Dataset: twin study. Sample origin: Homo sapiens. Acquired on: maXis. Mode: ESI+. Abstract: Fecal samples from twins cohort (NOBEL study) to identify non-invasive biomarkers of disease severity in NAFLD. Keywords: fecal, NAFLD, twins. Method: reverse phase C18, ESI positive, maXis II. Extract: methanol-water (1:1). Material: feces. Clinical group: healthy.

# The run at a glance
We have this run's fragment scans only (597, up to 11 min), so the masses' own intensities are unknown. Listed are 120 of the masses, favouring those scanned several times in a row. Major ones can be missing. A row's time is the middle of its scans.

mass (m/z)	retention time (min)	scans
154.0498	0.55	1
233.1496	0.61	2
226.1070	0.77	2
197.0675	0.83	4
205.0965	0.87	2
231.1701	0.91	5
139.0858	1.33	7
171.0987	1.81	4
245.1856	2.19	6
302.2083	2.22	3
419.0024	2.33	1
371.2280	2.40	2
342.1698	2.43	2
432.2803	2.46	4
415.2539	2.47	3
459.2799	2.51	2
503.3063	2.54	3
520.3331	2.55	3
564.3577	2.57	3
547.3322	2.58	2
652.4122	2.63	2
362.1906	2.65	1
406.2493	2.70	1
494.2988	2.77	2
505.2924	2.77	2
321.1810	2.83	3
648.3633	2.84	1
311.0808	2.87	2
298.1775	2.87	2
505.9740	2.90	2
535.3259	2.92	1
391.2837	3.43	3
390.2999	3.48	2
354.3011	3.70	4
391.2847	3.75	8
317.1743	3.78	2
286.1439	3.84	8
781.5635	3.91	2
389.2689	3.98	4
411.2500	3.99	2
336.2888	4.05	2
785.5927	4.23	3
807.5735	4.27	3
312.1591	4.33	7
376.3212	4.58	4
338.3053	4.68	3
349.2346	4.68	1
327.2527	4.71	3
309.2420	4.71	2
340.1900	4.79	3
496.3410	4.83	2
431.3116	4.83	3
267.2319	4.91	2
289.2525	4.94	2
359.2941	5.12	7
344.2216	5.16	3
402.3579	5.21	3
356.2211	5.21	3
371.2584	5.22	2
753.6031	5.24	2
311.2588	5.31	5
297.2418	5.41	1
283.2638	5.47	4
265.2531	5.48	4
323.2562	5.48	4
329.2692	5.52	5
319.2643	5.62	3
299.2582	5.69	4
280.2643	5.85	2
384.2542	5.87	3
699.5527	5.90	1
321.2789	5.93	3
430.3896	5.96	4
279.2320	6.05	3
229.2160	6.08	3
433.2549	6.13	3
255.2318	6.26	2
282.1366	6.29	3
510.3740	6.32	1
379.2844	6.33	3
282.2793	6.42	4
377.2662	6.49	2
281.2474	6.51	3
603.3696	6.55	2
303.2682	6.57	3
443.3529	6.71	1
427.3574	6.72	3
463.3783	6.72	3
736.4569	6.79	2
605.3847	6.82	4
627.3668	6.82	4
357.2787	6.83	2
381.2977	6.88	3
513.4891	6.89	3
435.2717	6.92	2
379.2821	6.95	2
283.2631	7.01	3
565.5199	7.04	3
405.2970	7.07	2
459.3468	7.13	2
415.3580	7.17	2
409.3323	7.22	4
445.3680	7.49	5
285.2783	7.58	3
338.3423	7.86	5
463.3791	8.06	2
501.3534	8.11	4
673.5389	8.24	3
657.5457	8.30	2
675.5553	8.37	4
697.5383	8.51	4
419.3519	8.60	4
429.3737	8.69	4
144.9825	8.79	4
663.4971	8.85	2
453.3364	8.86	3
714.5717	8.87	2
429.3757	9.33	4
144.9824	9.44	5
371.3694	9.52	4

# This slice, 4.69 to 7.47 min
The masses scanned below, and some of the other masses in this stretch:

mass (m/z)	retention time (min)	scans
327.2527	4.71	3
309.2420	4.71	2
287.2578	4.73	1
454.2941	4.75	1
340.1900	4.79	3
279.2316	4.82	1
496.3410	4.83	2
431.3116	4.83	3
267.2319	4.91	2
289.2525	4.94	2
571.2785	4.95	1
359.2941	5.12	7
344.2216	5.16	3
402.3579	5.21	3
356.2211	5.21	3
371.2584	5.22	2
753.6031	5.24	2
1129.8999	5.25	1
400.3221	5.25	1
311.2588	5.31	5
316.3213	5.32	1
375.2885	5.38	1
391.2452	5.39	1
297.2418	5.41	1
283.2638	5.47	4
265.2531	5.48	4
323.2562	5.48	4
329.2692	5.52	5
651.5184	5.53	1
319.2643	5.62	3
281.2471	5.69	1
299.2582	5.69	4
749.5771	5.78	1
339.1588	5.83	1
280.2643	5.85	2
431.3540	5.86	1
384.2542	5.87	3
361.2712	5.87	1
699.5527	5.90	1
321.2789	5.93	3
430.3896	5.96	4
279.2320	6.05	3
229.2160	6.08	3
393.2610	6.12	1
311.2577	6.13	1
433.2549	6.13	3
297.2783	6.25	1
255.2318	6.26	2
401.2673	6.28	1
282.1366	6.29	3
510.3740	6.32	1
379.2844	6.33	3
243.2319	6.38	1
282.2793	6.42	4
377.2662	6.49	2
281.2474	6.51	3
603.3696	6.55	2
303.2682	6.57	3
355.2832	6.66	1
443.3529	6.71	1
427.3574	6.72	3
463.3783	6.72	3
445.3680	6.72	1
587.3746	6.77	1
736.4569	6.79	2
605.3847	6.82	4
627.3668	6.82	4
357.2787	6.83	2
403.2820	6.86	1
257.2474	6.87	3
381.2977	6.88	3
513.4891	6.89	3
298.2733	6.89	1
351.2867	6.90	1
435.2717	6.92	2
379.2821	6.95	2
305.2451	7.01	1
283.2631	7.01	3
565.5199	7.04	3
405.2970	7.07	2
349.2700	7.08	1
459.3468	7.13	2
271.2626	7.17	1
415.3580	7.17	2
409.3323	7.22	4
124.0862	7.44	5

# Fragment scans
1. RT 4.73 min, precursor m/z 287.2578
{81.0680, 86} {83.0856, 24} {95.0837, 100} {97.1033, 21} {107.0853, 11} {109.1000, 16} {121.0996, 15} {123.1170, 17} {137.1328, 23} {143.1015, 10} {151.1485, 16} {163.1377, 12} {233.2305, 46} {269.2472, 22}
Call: The ion is C17H35O3+. Much of the strong signal is not assigned to this ion.

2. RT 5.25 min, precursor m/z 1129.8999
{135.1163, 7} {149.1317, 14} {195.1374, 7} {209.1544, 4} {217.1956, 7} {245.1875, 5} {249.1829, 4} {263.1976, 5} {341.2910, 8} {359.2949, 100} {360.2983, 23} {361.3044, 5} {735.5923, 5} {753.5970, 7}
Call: Fragments with one fitting formula: 149.1317 C11H17+, 135.1163 C10H15+. No formula scored well. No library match.

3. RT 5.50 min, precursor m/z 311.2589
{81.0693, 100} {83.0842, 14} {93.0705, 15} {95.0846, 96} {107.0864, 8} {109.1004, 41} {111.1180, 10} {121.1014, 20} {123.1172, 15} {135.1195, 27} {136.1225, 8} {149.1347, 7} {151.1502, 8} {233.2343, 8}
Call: The ion is C19H35O3+. Estimated probability 1.00.
Assigned peaks:
- 81.0693 = C6H9+
- 83.0842 = C6H11+
- 93.0705 = C7H9+
- 95.0846 = C7H11+
- 109.1004 = C8H13+
- 121.1014 = C9H13+ (loss of C10H22O3)
- 123.1172 = C9H15+ (loss of C10H20O3)

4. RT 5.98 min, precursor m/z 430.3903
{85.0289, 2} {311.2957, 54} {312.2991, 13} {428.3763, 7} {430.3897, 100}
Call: The ion is C25H52NO4+. This scan alone may not settle the call.

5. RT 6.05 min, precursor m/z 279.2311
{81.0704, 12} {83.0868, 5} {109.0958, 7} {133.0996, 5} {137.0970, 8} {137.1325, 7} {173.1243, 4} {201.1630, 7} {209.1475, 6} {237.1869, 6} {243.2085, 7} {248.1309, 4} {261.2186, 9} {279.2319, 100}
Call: The ion is C18H31O2+.

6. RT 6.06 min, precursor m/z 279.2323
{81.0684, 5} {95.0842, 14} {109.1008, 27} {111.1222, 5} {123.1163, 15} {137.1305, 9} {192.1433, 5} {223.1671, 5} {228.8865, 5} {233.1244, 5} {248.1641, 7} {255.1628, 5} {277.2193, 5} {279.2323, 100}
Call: The ion is C18H31O2+.

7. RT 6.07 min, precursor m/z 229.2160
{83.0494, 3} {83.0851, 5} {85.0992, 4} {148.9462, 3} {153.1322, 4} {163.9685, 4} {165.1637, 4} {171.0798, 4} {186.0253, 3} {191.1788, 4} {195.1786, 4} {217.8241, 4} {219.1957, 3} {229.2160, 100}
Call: Likely formula C14H28O2 ([M+H]+, ion C14H29O2+).

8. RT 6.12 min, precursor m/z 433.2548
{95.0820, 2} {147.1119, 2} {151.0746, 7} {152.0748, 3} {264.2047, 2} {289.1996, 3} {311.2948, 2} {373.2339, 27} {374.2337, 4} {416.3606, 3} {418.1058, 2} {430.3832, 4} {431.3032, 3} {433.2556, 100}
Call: Tentative composition C23H38NaO6+. Estimated probability 0.54.
Assigned peaks:
- 151.0746 = C9H11O2+
- 289.1996 = C15H29O5+ (loss of C8H9NaO)
- 373.2339 = C21H34NaO4+ (loss of C2H4O2)
- 433.2556 = C23H38NaO6+ precursor

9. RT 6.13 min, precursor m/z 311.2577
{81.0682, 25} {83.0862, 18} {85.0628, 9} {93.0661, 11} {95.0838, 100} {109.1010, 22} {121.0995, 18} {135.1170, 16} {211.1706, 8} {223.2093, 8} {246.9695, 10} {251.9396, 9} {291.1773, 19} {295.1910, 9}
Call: Tentative composition C19H35O3+. This ion alone may not settle the call. Much of the strong signal is not assigned to this ion.

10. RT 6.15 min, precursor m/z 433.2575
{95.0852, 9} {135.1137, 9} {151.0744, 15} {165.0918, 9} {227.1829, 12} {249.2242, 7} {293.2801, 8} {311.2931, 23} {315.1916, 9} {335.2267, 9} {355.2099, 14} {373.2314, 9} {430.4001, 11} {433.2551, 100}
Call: Mass differences fit C6H6 to 355.2099. Fragments with one fitting formula: 95.0852 C7H11+. No formula scored well. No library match.

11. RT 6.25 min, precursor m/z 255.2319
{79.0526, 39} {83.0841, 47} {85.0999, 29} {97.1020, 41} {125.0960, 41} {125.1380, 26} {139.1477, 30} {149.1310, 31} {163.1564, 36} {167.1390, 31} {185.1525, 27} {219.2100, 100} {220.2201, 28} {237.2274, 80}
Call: The ion is C16H31O2+. Much of the strong signal is not assigned to this ion.

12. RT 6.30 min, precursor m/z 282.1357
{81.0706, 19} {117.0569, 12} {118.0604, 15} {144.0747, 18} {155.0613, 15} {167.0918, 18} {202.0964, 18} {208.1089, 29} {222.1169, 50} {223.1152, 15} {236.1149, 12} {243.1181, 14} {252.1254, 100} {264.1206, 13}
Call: Mass differences fit CH2O to 252.1254. Fragments with one fitting formula: 81.0706 C6H9+. No formula scored well. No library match.

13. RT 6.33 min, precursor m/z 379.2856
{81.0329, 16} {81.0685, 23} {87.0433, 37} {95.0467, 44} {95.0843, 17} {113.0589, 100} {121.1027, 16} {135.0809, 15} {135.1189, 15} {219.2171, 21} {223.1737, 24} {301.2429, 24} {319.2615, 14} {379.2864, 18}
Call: Tentative composition C23H39O4+.

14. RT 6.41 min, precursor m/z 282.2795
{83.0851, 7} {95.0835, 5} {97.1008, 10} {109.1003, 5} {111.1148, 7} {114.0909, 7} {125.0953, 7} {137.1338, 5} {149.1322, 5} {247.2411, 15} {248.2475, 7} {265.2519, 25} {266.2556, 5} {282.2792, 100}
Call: A weak lead: FA 18:1 amide, C18H35NO, [M+H]+. Estimated probability 0.52.
Assigned peaks:
- 83.0851 = C6H11+ (loss of C12H25NO)
- 97.1008 = C7H13+ (loss of C11H23NO)
- 109.1003 = C8H13+ (loss of C10H23NO)
- 114.0909 = C6H12NO+ (loss of C12H24)
- 125.0953 = C8H13O+ (loss of C10H23N)
- 149.1322 = C11H17+
- 247.2411 = C18H31+ (loss of H2O + NH3)
- 265.2519 = C18H33O+ (loss of NH3)
- 282.2792 = C18H36NO+ precursor

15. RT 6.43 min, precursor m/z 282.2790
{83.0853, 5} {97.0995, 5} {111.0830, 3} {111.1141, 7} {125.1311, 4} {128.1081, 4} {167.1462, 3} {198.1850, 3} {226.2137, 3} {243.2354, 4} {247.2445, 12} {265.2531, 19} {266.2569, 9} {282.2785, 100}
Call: The ion is C18H36NO+. This scan alone may not settle the call.

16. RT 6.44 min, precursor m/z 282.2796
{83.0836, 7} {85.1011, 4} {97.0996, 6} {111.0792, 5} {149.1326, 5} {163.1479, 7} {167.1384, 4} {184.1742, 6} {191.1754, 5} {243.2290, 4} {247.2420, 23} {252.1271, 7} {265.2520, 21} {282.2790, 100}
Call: A weak lead: FA 18:1 amide, C18H35NO, [M+H]+.

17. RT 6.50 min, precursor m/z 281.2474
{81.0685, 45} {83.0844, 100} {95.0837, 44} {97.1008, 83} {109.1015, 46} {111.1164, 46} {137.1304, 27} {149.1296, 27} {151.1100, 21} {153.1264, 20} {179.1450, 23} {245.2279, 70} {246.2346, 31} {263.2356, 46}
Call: Likely formula C18H32O2 ([M+H]+, ion C18H33O2+). Estimated probability 0.81.
Assigned peaks:
- 81.0685 = C6H9+
- 83.0844 = C6H11+ (loss of C12H22O2)
- 97.1008 = C7H13+ (loss of C11H20O2)
- 109.1015 = C8H13+ (loss of C10H20O2)
- 111.1164 = C8H15+ (loss of C10H18O2)
- 151.1100 = C10H15O+ (loss of C8H18O)
- 153.1264 = C10H17O+ (loss of C8H16O)
- 246.2346 = C18H30+•
- 263.2356 = C18H31O+ (loss of H2O)

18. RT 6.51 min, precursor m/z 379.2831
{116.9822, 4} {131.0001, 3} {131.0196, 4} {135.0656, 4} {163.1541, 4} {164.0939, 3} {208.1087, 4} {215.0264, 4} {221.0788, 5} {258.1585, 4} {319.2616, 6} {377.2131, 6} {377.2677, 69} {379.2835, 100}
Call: Tentative composition C23H39O4+. This scan alone may not settle the call.

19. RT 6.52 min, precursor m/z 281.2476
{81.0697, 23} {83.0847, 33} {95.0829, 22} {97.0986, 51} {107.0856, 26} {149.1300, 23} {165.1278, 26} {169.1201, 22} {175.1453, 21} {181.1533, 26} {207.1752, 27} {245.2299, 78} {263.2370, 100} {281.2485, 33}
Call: The ion is C18H33O2+. This scan alone may not settle the call.

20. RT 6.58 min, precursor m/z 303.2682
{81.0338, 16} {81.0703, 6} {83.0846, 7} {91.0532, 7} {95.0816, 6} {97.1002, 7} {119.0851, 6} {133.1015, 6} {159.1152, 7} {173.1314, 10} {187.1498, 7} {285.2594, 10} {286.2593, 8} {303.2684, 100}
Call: A weak lead: FA 21:3, C21H36O2, [M+H-H2O]+. Estimated probability 0.65.
Assigned peaks:
- 81.0338 = C5H5O+
- 81.0703 = C6H9+
- 83.0846 = C6H11+
- 91.0532 = C7H7+
- 97.1002 = C7H13+
- 119.0851 = C9H11+ (loss of C12H24O)
- 133.1015 = C10H13+ (loss of C11H22O)
- 159.1152 = C12H15+ (loss of C9H20O)
- 173.1314 = C13H17+ (loss of C8H18O)
- 303.2684 = C21H35O+ precursor

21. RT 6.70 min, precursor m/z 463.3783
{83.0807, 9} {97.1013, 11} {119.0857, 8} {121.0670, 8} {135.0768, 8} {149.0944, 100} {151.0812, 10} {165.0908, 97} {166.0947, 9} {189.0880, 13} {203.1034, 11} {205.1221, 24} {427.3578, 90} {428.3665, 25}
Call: Likely formula C29H50O4 ([M+H]+, ion C29H51O4+). Estimated probability 0.89.
Assigned peaks:
- 97.1013 = C7H13+
- 119.0857 = C9H11+
- 149.0944 = C10H13O+
- 165.0908 = C10H13O2+
- 205.1221 = C13H17O2+
- 427.3578 = C29H47O2+ (loss of 2 H2O)
Chance of each structure for C29H50O4 [M+H]+:
- Cc1c(C)c2c(c(C)c1O)CCC(C)(CCCC(C)CCCC(C)(O)CCCC(C)(C)O)O2 (0.37)
- CC1=C(C)C(=O)C(CCC(C)(O)CCCC(C)CCCC(C)CCCC(C)(C)O)=C(C)C1=O (0.10)
- Cc1c(C)c2c(c(C)c1O)CCC(C)(CCCC(C)CC(O)CC(C)CCCC(C)(C)O)O2 (0.09)
- Cc1c(C)c2c(c(C)c1O)CC(O)C(C)(CCCC(C)CCCC(C)CCCC(C)CO)O2 (in silico) (0.04)
- something else (0.40)

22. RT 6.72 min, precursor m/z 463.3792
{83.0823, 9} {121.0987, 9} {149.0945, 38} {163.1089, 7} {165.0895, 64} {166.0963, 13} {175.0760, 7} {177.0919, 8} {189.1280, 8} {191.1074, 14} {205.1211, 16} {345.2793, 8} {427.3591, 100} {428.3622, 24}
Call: The ion is C29H51O4+. This scan alone may not settle the call.

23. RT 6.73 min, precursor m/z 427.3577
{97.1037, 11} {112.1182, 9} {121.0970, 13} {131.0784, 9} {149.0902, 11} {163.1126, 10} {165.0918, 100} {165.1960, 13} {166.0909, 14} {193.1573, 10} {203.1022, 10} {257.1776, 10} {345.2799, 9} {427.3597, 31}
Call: Comes out with scan 21, and together they fit one molecule, C29H50O4, as [M+H]+ there and [M+H-2H2O]+ here. So this ion is probably C29H47O2+.

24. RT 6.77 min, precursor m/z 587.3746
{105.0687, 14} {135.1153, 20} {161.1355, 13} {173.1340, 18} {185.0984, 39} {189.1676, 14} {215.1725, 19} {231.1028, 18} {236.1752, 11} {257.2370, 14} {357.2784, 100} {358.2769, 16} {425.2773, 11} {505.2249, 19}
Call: Tentative composition C38H51O5+. This ion alone may not settle the call.

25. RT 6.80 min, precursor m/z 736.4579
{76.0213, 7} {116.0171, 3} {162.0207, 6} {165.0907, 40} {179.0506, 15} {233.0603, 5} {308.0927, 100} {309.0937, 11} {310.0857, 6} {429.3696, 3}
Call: Likely formula C39H65N3O8S ([M+H]+, ion C39H66N3O8S+). Estimated probability 0.89.
Assigned peaks:
- 76.0213 = C2H6NS+
- 162.0207 = C5H8NO3S+
- 165.0907 = C10H13O2+
- 308.0927 = C15H18NO4S+

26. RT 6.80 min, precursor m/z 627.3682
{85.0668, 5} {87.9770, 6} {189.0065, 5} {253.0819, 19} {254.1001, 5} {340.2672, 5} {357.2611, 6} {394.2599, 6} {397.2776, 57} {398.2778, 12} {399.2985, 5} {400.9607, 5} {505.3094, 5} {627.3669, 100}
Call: Tentative composition C38H52NaO6+. This ion alone may not settle the call.

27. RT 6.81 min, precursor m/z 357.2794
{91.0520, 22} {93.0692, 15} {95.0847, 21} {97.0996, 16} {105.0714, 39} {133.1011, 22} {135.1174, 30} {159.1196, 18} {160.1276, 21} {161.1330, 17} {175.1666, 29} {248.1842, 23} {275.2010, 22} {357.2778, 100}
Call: Tentative composition C24H37O2+. May be an in-source fragment.

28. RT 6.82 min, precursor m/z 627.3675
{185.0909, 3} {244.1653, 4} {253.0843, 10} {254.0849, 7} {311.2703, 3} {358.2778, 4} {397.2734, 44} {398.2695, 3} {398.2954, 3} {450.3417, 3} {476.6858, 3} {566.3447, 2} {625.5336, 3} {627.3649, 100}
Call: Likely formula C38H52O6 ([M+Na]+, ion C38H52NaO6+). This ion alone may not settle the call. Estimated probability 0.81.
Assigned peaks:
- 253.0843 = C16H13O3+
- 397.2734 = C26H37O3+
- 627.3649 = C38H52NaO6+ precursor

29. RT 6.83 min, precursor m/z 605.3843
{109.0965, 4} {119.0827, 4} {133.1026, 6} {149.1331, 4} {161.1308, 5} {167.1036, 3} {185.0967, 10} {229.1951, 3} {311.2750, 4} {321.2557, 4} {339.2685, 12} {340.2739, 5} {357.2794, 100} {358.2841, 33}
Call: Appears at about the same time as scan 28, and together they fit one molecule, C38H52O6, as [M+Na]+ there and [M+H]+ here. That would make the ion C38H53O6+.
Assigned peaks:
- 161.1308 = C12H17+
- 321.2557 = C24H33+
- 339.2685 = C24H35O+
- 357.2794 = C24H37O2+
Chance of each structure for C38H52O6 [M+H]+:
- COc1ccc2cc(C(C)C(=O)OC3CCC4(C)C(CCC5C4CC(O)C4(C)C(C(C)CCC(=O)O)CCC54)C3)ccc2c1 (in silico) (0.17)
- something else (0.83)

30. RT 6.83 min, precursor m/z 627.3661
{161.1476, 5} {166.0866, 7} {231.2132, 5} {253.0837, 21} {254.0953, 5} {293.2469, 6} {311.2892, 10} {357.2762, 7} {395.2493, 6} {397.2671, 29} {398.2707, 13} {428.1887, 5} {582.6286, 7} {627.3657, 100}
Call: Tentative composition C38H52NaO6+. This ion alone may not settle the call.

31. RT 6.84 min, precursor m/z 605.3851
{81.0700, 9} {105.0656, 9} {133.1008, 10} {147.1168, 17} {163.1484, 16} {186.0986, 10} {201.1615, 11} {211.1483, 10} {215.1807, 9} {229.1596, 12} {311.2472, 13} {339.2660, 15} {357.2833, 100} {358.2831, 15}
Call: Elutes with scan 28, and the two masses fit one molecule, C38H52O6, as [M+Na]+ there and [M+H]+ here. That would make the ion C38H53O6+.

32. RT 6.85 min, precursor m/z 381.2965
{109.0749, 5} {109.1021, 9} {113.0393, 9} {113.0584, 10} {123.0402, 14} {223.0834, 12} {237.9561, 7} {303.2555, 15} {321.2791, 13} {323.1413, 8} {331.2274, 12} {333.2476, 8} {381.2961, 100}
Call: Tentative composition C21H42NaO4+. This scan alone may not settle the call.

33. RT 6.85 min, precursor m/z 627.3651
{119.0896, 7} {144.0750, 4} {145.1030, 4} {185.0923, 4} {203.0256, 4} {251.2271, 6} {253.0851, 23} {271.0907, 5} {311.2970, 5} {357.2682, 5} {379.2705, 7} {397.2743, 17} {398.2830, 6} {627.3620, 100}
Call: Tentative composition C38H52NaO6+. This ion alone may not settle the call.

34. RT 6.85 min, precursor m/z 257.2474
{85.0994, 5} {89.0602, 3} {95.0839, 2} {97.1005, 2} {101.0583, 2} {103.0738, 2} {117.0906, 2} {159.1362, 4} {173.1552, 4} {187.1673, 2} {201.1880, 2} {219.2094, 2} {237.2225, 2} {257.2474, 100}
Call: The ion is C16H33O2+. May be an in-source fragment.

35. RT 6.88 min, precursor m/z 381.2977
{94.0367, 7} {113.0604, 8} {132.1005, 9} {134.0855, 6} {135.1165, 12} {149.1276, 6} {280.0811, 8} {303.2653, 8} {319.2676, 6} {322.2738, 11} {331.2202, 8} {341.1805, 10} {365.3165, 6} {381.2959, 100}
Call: Tentative composition C21H42NaO4+. This scan alone may not settle the call.

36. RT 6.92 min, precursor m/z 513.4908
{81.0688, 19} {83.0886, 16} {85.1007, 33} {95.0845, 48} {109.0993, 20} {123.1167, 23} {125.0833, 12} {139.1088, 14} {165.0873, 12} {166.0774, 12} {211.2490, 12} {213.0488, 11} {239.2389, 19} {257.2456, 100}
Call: Tentative composition C32H65O4+. This scan alone may not settle the call. Estimated probability 0.85.
Assigned peaks:
- 81.0688 = C6H9+
- 85.1007 = C6H13+
- 95.0845 = C7H11+
- 123.1167 = C9H15+
- 257.2456 = C16H33O2+

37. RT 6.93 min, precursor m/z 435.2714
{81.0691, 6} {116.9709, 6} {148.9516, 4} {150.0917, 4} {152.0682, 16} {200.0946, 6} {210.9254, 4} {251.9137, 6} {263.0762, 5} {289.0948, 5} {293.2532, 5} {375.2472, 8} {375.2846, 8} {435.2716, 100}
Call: Tentative composition C23H40NaO6+. This scan alone may not settle the call.

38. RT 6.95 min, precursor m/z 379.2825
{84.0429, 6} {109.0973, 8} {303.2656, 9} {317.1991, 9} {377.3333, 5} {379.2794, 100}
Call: Tentative composition C21H40NaO4+.

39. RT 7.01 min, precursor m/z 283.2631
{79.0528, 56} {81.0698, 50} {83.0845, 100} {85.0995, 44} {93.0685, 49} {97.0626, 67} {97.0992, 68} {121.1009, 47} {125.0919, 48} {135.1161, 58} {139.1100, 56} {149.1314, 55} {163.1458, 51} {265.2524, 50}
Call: The ion is C18H35O2+.

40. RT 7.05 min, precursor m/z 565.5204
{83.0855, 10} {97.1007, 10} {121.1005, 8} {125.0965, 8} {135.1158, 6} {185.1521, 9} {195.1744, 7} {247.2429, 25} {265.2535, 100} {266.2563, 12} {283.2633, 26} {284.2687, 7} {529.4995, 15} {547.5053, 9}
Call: The ion is C36H69O4+.

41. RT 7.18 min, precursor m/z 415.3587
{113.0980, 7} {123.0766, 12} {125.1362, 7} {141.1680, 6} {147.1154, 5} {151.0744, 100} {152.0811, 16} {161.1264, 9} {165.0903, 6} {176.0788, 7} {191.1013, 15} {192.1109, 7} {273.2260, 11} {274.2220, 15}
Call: Tentative composition C28H47O2+. This scan alone may not settle the call. Estimated probability 0.81.
Assigned peaks:
- 147.1154 = C11H15+
- 151.0744 = C9H11O2+
- 165.0903 = C10H13O2+
Chance of each structure for C28H46O2 [M+H]+:
- dehydro-gamma-tocopherol, Cc1c(O)cc2c(c1C)OC(C)(CCCC(C)CCCC(C)CCCC(C)C)C=C2 (0.10)
- CC(=CCCC1(C)CCc2cc(O)c(C)c(C)c2O1)CCCC(C)CCCC(C)C (0.06)
- CC(C)=CCCC(C)CCCC(C)CCCC1(C)CCc2cc(O)c(C)c(C)c2O1 (0.06)
- CC(=CCCC(C)CCCC1(C)CCc2c(C)c(O)cc(C)c2O1)CCCC(C)C (0.04)
- CC(=CCCC(C)CCCC1(C)CCc2cc(O)c(C)c(C)c2O1)CCCC(C)C (0.04)
- something else (0.70)

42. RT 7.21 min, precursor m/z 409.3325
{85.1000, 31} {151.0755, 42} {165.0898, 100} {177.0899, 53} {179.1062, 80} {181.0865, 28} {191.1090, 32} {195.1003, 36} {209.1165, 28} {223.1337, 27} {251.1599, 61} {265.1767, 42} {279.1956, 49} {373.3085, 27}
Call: Mass differences fit 2 H2O to 373.3085. Fragments with one fitting formula: 85.1000 C6H13+. No formula scored well. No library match.

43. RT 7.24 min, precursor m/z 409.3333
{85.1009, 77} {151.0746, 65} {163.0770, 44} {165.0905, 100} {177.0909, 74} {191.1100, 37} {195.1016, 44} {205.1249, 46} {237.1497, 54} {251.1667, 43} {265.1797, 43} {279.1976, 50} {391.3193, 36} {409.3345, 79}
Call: Mass differences fit H2O to 391.3193. Candidate ion formulas, none certain: C25H45O4+, score 0.59. Top candidate: [M+H]+ of C25H44O4. Under C25H45O4+: peaks explained: 391.3193 C25H43O3+, 265.1797 C16H25O3+, 195.1016 C11H15O3+, 177.0909 C11H13O2+, 165.0905 C10H13O2+, 151.0746 C9H11O2+, 85.1009 C6H13+. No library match.

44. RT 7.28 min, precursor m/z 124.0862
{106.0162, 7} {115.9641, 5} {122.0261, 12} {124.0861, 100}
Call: Tentative composition C6H10N3+. This scan alone may not settle the call.

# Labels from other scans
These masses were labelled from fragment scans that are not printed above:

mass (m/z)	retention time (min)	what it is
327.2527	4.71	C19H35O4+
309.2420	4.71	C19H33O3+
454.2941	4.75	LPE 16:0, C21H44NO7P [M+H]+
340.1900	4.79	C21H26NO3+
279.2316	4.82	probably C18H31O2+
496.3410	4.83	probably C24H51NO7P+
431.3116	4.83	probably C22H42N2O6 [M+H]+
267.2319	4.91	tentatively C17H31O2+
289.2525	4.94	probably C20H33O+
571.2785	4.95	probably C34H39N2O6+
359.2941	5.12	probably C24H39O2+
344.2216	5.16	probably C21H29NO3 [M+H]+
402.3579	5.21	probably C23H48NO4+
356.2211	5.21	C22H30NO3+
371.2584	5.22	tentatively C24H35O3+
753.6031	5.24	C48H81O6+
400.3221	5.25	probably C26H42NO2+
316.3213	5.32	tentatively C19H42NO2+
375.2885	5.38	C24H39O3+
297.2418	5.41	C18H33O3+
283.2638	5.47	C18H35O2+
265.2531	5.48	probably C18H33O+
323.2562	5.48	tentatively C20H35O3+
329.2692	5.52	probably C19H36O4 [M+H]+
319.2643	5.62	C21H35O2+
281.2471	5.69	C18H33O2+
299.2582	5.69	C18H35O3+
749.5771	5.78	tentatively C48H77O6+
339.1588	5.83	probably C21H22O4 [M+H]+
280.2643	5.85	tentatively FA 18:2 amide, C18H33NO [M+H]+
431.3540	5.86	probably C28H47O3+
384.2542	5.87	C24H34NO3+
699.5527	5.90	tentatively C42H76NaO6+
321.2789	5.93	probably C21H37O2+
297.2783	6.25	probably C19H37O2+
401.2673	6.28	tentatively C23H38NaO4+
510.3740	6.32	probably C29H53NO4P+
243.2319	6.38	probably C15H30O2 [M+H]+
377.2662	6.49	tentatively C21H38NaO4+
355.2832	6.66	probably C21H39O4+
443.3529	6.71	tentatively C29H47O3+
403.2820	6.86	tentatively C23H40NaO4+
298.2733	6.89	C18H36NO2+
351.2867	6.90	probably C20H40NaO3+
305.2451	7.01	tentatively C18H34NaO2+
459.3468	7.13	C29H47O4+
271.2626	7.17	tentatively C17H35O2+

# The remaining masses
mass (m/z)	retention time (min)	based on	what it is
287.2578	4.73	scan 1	probably C17H35O3+ (the spectrum may be mixed)
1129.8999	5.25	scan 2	not assigned
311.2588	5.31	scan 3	C19H35O3+
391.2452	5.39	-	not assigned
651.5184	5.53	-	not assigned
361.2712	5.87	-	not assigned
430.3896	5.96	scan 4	probably C25H52NO4+
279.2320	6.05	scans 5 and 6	probably C18H31O2+
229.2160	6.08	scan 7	probably C14H28O2 [M+H]+
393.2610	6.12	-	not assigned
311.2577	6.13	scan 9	tentatively C19H35O3+ (the spectrum may be mixed)
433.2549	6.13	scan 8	tentatively C23H38NaO6+
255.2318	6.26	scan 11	probably C16H31O2+ (the spectrum may be mixed)
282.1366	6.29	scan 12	not assigned
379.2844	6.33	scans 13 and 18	tentatively C23H39O4+
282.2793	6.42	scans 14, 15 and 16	tentatively FA 18:1 amide, C18H35NO [M+H]+, usually a lab contaminant
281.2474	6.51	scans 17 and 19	probably C18H32O2 [M+H]+
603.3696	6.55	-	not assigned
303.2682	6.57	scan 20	tentatively FA 21:3, C21H36O2 [M+H-H2O]+
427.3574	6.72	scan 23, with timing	probably [M+H-2H2O]+ of the molecule that gives 463.3783 (C29H50O4)
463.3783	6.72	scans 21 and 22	probably C29H50O4 [M+H]+
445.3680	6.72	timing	probably [M+H-H2O]+ of the molecule that gives 463.3783 (C29H50O4)
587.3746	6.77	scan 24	tentatively C38H51O5+
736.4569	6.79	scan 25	probably C39H65N3O8S [M+H]+
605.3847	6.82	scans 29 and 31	probably C38H52O6 [M+H]+
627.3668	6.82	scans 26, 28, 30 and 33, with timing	probably [M+Na]+ of the molecule that gives 605.3847 (C38H52O6)
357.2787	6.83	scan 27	tentatively C24H37O2+
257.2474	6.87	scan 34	probably C16H33O2+
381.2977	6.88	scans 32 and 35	tentatively C21H42NaO4+
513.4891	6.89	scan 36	tentatively C32H65O4+
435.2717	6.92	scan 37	tentatively C23H40NaO6+
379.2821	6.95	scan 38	tentatively C21H40NaO4+
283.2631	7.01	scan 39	probably C18H35O2+
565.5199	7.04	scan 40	probably C36H69O4+
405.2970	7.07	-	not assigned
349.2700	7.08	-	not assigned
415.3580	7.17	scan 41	tentatively C28H47O2+
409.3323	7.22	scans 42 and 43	not assigned
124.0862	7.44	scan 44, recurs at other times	tentatively C6H10N3+ (perhaps background, or a peak's tail)

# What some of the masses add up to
- At 6.72 min, 3 masses probably come from one molecule, C29H50O4: 463.3783 [M+H]+, 445.3680 [M+H-H2O]+ and 427.3574 [M+H-2H2O]+.
- At 6.82 min, 2 masses probably come from one molecule, C38H52O6: 605.3847 [M+H]+ and 627.3668 [M+Na]+.